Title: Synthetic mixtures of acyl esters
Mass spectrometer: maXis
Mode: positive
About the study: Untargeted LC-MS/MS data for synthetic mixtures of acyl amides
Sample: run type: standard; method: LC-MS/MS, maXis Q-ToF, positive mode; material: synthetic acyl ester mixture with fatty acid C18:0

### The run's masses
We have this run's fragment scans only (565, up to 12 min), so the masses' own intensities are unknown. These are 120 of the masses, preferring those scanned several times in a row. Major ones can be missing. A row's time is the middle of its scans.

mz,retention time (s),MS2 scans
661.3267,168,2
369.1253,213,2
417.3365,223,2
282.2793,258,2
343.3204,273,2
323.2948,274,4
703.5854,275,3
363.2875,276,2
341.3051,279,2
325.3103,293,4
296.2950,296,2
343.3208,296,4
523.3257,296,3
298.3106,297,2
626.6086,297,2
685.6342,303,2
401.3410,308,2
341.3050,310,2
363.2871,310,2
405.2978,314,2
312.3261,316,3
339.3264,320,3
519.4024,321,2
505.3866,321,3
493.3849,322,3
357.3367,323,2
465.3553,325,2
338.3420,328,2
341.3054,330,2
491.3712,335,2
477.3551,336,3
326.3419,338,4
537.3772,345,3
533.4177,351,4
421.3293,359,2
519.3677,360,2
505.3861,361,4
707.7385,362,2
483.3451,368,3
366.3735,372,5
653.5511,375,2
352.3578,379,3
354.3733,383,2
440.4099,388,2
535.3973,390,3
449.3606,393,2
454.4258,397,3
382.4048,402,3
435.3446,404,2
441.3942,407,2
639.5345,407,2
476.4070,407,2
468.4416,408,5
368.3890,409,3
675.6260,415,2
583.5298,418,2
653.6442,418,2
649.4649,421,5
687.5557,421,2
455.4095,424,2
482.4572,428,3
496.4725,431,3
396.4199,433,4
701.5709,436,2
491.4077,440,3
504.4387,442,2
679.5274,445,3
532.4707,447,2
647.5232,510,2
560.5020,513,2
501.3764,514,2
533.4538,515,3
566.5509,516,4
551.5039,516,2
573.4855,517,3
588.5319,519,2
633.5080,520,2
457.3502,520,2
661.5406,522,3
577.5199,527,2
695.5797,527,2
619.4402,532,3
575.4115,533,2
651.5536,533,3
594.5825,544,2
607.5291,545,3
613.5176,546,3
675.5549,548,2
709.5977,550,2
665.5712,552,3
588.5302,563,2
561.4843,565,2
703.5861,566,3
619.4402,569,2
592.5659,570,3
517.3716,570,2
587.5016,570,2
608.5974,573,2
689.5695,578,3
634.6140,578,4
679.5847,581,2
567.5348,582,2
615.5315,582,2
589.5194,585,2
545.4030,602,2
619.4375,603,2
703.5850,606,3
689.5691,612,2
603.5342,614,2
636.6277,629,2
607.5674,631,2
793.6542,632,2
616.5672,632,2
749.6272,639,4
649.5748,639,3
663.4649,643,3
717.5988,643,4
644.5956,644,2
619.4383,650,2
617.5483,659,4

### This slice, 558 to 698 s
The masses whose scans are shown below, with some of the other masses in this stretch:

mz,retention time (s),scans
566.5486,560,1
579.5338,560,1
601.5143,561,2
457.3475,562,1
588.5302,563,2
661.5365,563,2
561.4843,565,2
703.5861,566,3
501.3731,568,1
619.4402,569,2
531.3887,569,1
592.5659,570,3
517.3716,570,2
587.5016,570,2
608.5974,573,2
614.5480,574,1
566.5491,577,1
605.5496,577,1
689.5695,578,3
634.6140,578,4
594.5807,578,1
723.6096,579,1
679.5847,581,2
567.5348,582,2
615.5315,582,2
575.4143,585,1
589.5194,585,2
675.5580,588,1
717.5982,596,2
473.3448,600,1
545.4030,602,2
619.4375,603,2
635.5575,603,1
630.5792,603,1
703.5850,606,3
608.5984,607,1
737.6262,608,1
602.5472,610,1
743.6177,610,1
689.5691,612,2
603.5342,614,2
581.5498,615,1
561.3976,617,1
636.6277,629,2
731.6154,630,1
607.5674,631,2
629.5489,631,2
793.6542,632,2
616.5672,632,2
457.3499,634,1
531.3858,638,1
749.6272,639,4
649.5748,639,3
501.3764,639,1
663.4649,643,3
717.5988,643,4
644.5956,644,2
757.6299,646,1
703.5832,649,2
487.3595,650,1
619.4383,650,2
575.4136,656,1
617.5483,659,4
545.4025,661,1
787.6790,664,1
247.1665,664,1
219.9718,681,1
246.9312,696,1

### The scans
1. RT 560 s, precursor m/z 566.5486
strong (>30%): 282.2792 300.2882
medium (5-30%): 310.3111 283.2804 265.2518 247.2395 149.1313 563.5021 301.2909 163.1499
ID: Ion C36H72NO3+, likely [M+H]+ of C36H71NO3; structure open. Confidence 0.92.
Peak formulas, by exact mass: 265.2518 C18H33O+; 282.2792 C18H36NO+; 300.2882 C18H38NO2+; 310.3111 C20H40NO+
Structure candidates for C36H71NO3 [M+H]+, most likely first: CCCCCCCCCCCCCCCCCC(=O)NCCOC(=O)CCCCCCCCCCCCCCC (in silico) 8%; CCCCCCCCCCCCCCCCCC(=O)OCCNC(=O)CCCCCCCCCCCCCCC (in silico) 6%; N-hexadecanoyl-N-(2-hydroxyethyl)octadecanamide, CCCCCCCCCCCCCCCCCC(=O)N(CCO)C(=O)CCCCCCCCCCCCCCC 5%; none of these 81%

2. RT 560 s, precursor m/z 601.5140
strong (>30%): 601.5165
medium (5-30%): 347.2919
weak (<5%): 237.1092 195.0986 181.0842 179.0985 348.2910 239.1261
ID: Tentatively 9-[(Z)-octadec-9-enoyl]oxynonadecanoic acid, CCCCCCCCC=CCCCCCCCC(=O)OC(CCCCCCCCCC)CCCCCCCC(=O)O or a related isomer (C37H70O4, [M+Na]+). This ion alone may not settle the call. Confidence 0.50.
Peak formulas, by exact mass: 181.0842 C8H14NaO3+; 195.0986 C9H16NaO3+; 237.1092 C11H18NaO4+; 239.1261 C11H20NaO4+; 347.2919 C21H40NaO2+; 601.5165 precursor

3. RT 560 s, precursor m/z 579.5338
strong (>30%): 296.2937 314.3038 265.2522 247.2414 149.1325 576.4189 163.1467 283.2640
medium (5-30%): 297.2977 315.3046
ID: Appears at about the same time as scan 2, and the two masses fit one molecule, C37H70O4, as [M+Na]+ there and [M+H]+ here. So this ion is probably C37H71O4+.

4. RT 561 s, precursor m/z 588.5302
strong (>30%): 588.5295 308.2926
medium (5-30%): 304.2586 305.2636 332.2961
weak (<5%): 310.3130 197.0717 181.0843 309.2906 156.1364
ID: Comes out with scan 1, and the two masses fit one molecule, C36H71NO3, as [M+H]+ there and [M+Na]+ here. The ion is then C36H71NNaO3+.
Peak formulas, by exact mass: 181.0843 C8H14NaO3+; 308.2926 C18H39NNaO+; 588.5295 precursor

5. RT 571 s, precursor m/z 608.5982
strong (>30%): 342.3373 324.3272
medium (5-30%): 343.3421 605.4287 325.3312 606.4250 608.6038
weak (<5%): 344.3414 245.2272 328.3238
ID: The ion is C39H78NO3+. Confidence 1.00.
Peak formulas, by exact mass: 324.3272 C21H42NO+; 342.3373 C21H44NO2+; 608.6038 precursor

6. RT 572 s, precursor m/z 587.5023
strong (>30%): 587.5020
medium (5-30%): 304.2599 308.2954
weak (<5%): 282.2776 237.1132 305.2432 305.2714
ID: Ion formula probably C36H68NaO4+. A better scan would help confirm this.

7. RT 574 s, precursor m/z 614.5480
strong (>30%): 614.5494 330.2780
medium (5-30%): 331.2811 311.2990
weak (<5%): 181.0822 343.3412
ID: Ion formula probably C38H73NNaO3+. This ion alone may not settle the call. Confidence 0.87.

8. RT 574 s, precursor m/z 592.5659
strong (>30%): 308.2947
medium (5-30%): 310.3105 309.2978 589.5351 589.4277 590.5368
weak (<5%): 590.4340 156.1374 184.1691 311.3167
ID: Tentatively 2-[[(Z)-octadec-9-enoyl]amino]ethyl octadecanoate, CCCCCCCCC=CCCCCCCCC(=O)NCCOC(=O)CCCCCCCCCCCCCCCCC or a related isomer (C38H73NO3, [M+H]+). Confidence 0.50.
Peak formulas, by exact mass: 308.2947 C20H38NO+; 310.3105 C20H40NO+
Structure candidates for C38H73NO3 [M+H]+, most likely first: 2-[[(Z)-octadec-9-enoyl]amino]ethyl octadecanoate, CCCCCCCCC=CCCCCCCCC(=O)NCCOC(=O)CCCCCCCCCCCCCCCCC 36%; N-(2-hydroxyethyl)-N-[(Z)-octadec-9-enoyl]octadecanamide, CCCCCCCCC=CCCCCCCCC(=O)N(CCO)C(=O)CCCCCCCCCCCCCCCCC 13%; none of these 51%

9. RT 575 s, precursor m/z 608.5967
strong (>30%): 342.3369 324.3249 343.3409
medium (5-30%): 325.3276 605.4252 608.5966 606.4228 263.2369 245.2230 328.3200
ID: The ion is C39H78NO3+. Confidence 1.00.
Peak formulas, by exact mass: 263.2369 C18H31O+; 324.3249 C21H42NO+; 328.3200 C20H42NO2+; 342.3369 C21H44NO2+; 608.5966 precursor

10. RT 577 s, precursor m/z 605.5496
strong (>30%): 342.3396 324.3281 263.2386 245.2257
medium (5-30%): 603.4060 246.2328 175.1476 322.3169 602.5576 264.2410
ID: The ion is C39H73O4+.

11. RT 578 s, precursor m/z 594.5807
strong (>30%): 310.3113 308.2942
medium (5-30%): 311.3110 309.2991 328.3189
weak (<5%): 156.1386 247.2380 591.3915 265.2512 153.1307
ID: Ion C38H76NO3+, likely [M+H]+ of C38H75NO3; structure open. Confidence 0.92.
Peak formulas, by exact mass: 156.1386 C9H18NO+; 308.2942 C20H38NO+; 310.3113 C20H40NO+
Structure candidates for C38H75NO3 [M+H]+, most likely first: 2-(octadecanoylamino)ethyl octadecanoate, CCCCCCCCCCCCCCCCCC(=O)NCCOC(=O)CCCCCCCCCCCCCCCCC 18%; N-(2-hydroxyethyl)-N-octadecanoyloctadecanamide, CCCCCCCCCCCCCCCCCC(=O)N(CCO)C(=O)CCCCCCCCCCCCCCCCC 3%; none of these 79%

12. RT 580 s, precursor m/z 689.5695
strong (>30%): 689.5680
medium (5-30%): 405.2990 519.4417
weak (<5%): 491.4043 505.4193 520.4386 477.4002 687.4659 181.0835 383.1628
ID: Ion formula probably C41H78NaO6+.

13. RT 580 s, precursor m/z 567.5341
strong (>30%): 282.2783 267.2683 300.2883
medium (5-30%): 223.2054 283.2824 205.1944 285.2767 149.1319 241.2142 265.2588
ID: The ion is C36H71O4+. Some main peaks are unassigned, so the spectrum may be mixed.

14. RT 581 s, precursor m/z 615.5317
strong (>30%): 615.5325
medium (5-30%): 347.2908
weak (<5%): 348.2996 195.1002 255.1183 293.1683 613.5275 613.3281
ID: Ion formula probably C38H72NaO4+. A better scan would help confirm this. Confidence 0.80.
Peak formulas, by exact mass: 347.2908 C21H40NaO2+

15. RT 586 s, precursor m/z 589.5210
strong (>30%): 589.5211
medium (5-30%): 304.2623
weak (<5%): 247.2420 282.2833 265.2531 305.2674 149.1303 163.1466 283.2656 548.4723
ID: Ion formula probably C38H69O4+.

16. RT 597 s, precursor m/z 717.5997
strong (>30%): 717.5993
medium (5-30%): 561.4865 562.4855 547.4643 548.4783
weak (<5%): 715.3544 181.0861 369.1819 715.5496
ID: Ion C43H82NaO6+, likely [M+Na]+ of C43H82O6; structure open. A better scan would help confirm this. Confidence 0.79.
Peak formulas, by exact mass: 181.0861 C10H13O3+; 717.5993 precursor

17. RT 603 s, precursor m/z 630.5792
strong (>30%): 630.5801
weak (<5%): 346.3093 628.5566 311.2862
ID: The ion is C39H77NNaO3+. This ion alone may not settle the call.

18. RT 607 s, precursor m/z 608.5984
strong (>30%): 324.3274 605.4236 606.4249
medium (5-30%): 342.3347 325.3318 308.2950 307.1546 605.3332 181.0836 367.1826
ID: Ion C39H78NO3+, likely [M+H]+ of C39H77NO3; structure open.

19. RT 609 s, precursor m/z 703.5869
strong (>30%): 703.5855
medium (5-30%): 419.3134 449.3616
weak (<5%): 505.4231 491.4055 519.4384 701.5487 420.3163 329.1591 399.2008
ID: Ion formula probably C42H80NaO6+.
Peak formulas, by exact mass: 419.3134 C24H44NaO4+; 491.4055 C29H56NaO4+; 703.5855 precursor

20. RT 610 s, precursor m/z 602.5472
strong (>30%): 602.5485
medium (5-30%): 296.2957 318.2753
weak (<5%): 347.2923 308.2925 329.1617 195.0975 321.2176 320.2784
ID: Ion formula probably C37H73NNaO3+. This ion alone may not settle the call. Confidence 0.83.
Peak formulas, by exact mass: 296.2957 C19H38NO+; 308.2925 C18H39NNaO+; 318.2753 C19H37NNaO+; 347.2923 C21H40NaO2+; 602.5485 precursor

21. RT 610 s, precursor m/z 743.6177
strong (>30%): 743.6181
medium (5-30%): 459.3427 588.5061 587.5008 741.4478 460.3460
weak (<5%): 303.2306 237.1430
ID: Ion formula probably C45H84NaO6+.
Peak formulas, by exact mass: 459.3427 C27H48NaO4+; 743.6181 precursor

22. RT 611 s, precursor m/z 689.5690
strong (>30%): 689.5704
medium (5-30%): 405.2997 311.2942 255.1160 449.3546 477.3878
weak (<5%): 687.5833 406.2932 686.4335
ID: Ion formula probably C41H78NaO6+. A better scan would help confirm this.

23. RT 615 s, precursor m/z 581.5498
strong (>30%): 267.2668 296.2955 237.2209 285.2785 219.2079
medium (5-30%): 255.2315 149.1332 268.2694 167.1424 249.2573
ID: The ion is C37H73O4+.

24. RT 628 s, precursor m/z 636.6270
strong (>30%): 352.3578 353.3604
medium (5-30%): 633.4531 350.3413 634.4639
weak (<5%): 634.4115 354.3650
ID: The ion is C41H82NO3+. Confidence 1.00.
Peak formulas, by exact mass: 350.3413 C23H44NO+; 352.3578 C23H46NO+

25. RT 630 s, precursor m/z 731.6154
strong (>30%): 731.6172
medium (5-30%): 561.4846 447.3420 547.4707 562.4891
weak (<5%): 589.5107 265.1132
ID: Ion formula probably C44H84NaO6+.
Peak formulas, by exact mass: 447.3420 C26H48NaO4+; 561.4846 C34H66NaO4+; 731.6172 precursor

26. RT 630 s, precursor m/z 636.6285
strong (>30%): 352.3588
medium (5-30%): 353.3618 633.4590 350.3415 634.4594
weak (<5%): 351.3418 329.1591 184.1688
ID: The ion is C41H82NO3+. Confidence 1.00.
Peak formulas, by exact mass: 350.3415 C23H44NO+; 352.3588 C23H46NO+

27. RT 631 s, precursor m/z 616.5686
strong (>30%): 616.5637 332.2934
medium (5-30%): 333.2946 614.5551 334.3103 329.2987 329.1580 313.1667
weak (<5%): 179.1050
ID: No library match. Candidate ion formulas, none certain: C40H74NO3+ 0.19.

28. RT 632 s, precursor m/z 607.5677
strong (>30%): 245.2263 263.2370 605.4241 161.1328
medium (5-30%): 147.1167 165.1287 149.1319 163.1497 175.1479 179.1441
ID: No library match. No formula scored well. Low-mass fragments fit 161.1328 C12H17+, 149.1319 C11H17+, 147.1167 C11H15+.

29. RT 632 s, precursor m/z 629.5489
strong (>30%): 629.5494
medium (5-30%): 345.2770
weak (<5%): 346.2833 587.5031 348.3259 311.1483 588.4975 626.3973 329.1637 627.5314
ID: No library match. Candidate ion formulas, none certain: C36H73N2O6+ 0.09. Precursor loses C3H6 to 587.5031.

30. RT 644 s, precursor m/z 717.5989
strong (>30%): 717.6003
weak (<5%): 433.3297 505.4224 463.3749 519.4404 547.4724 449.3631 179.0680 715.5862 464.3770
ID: Ion C43H82NaO6+, likely [M+Na]+ of C43H82O6; structure open. Confidence 0.84.
Peak formulas, by exact mass: 179.0680 C8H12NaO3+; 433.3297 C25H46NaO4+; 449.3631 C28H49O4+; 463.3749 C27H52NaO4+; 547.4724 C35H63O4+; 717.6003 precursor

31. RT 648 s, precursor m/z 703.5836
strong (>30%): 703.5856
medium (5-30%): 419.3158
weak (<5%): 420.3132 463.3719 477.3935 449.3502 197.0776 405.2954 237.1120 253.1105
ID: Ion formula probably C42H80NaO6+. A better scan would help confirm this.

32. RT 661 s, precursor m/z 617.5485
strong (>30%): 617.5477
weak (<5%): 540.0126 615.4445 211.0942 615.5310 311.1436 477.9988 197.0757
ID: Ion formula probably C38H74NaO4+.

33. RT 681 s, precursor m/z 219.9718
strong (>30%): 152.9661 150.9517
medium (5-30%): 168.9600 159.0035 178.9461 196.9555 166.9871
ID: Reads as inorganic or metal-containing ion. Confidence 0.80.

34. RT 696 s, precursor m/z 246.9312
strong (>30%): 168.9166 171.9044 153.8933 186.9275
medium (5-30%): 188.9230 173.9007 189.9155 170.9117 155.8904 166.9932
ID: Reads as inorganic or metal-containing ion. Confidence 0.80.

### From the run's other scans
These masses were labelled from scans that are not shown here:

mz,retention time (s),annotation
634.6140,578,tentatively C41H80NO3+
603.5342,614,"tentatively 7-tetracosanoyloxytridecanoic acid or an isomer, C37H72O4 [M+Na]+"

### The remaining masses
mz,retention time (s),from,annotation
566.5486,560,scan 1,probably C36H71NO3 [M+H]+
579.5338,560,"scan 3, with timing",probably [M+H]+ of the molecule that gives 601.5143 (tentatively 9-[(Z)-octadec-9-enoyl]oxynonadecanoic acid or an isomer)
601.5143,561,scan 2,"tentatively 9-[(Z)-octadec-9-enoyl]oxynonadecanoic acid or an isomer, C37H70O4 [M+Na]+"
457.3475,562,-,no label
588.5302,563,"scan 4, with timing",probably [M+Na]+ of the molecule that gives 566.5486 (C36H71NO3)
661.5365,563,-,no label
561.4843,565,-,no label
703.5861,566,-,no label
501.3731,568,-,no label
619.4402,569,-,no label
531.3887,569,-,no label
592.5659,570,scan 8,"tentatively 2-[[(Z)-octadec-9-enoyl]amino]ethyl octadecanoate or an isomer, C38H73NO3 [M+H]+"
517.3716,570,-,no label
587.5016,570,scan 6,tentatively C36H68NaO4+
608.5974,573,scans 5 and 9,C39H78NO3+
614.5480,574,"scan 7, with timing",probably [M+Na]+ of the molecule that gives 592.5659 (C38H73NO3)
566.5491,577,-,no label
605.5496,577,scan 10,probably C39H73O4+
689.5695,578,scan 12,tentatively C41H78NaO6+
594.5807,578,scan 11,probably C38H75NO3 [M+H]+
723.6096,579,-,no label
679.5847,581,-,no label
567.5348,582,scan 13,probably C36H71O4+ (the spectrum may be mixed)
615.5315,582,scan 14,tentatively C38H72NaO4+
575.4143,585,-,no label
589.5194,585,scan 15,tentatively C38H69O4+
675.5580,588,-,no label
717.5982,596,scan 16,probably C43H82O6 [M+Na]+
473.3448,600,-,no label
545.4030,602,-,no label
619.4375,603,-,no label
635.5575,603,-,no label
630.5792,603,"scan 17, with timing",probably [M+Na]+ of the molecule that gives 608.5984 (C39H77NO3)
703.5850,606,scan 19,tentatively C42H80NaO6+
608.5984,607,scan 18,probably C39H77NO3 [M+H]+
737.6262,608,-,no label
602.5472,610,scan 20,tentatively C37H73NNaO3+
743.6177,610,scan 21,tentatively C45H84NaO6+
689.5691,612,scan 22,tentatively C41H78NaO6+
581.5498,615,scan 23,probably C37H73O4+
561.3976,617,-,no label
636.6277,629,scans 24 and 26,C41H82NO3+
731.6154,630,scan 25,tentatively C44H84NaO6+
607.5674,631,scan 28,no label
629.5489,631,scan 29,no label
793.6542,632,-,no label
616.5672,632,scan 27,no label
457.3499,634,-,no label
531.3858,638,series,"likely a PEG-type polymer or detergent, one of a series 44.026 Da apart in neutral mass"
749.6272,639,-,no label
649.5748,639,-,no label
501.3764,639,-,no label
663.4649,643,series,"likely a PEG-type polymer or detergent, one of a series 44.026 Da apart in neutral mass"
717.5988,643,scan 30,probably C43H82O6 [M+Na]+
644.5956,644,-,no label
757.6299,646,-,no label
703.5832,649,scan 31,tentatively C42H80NaO6+
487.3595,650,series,"likely a PEG-type polymer or detergent, one of a series 44.026 Da apart in neutral mass"
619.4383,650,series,"likely a PEG-type polymer or detergent, one of a series 44.026 Da apart in neutral mass"
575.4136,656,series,"likely a PEG-type polymer or detergent, one of a series 44.026 Da apart in neutral mass"
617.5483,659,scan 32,tentatively C38H74NaO4+
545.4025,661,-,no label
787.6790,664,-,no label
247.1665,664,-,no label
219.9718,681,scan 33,probably an inorganic or metal-containing ion
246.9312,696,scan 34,probably an inorganic or metal-containing ion

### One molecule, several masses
- At 560 s, 2 masses probably come from one molecule, C36H71NO3: 566.5486 [M+H]+ and 588.5302 [M+Na]+.
- At 561 s, 2 masses probably come from one molecule, tentatively 9-[(Z)-octadec-9-enoyl]oxynonadecanoic acid or an isomer (C37H70O4): 601.5143 [M+Na]+ and 579.5338 [M+H]+.
- At 570 s, 2 masses probably come from one molecule, tentatively 2-[[(Z)-octadec-9-enoyl]amino]ethyl octadecanoate or an isomer (C38H73NO3): 592.5659 [M+H]+ and 614.5480 [M+Na]+.
- At 607 s, 2 masses probably come from one molecule, C39H77NO3: 608.5984 [M+H]+ and 630.5792 [M+Na]+.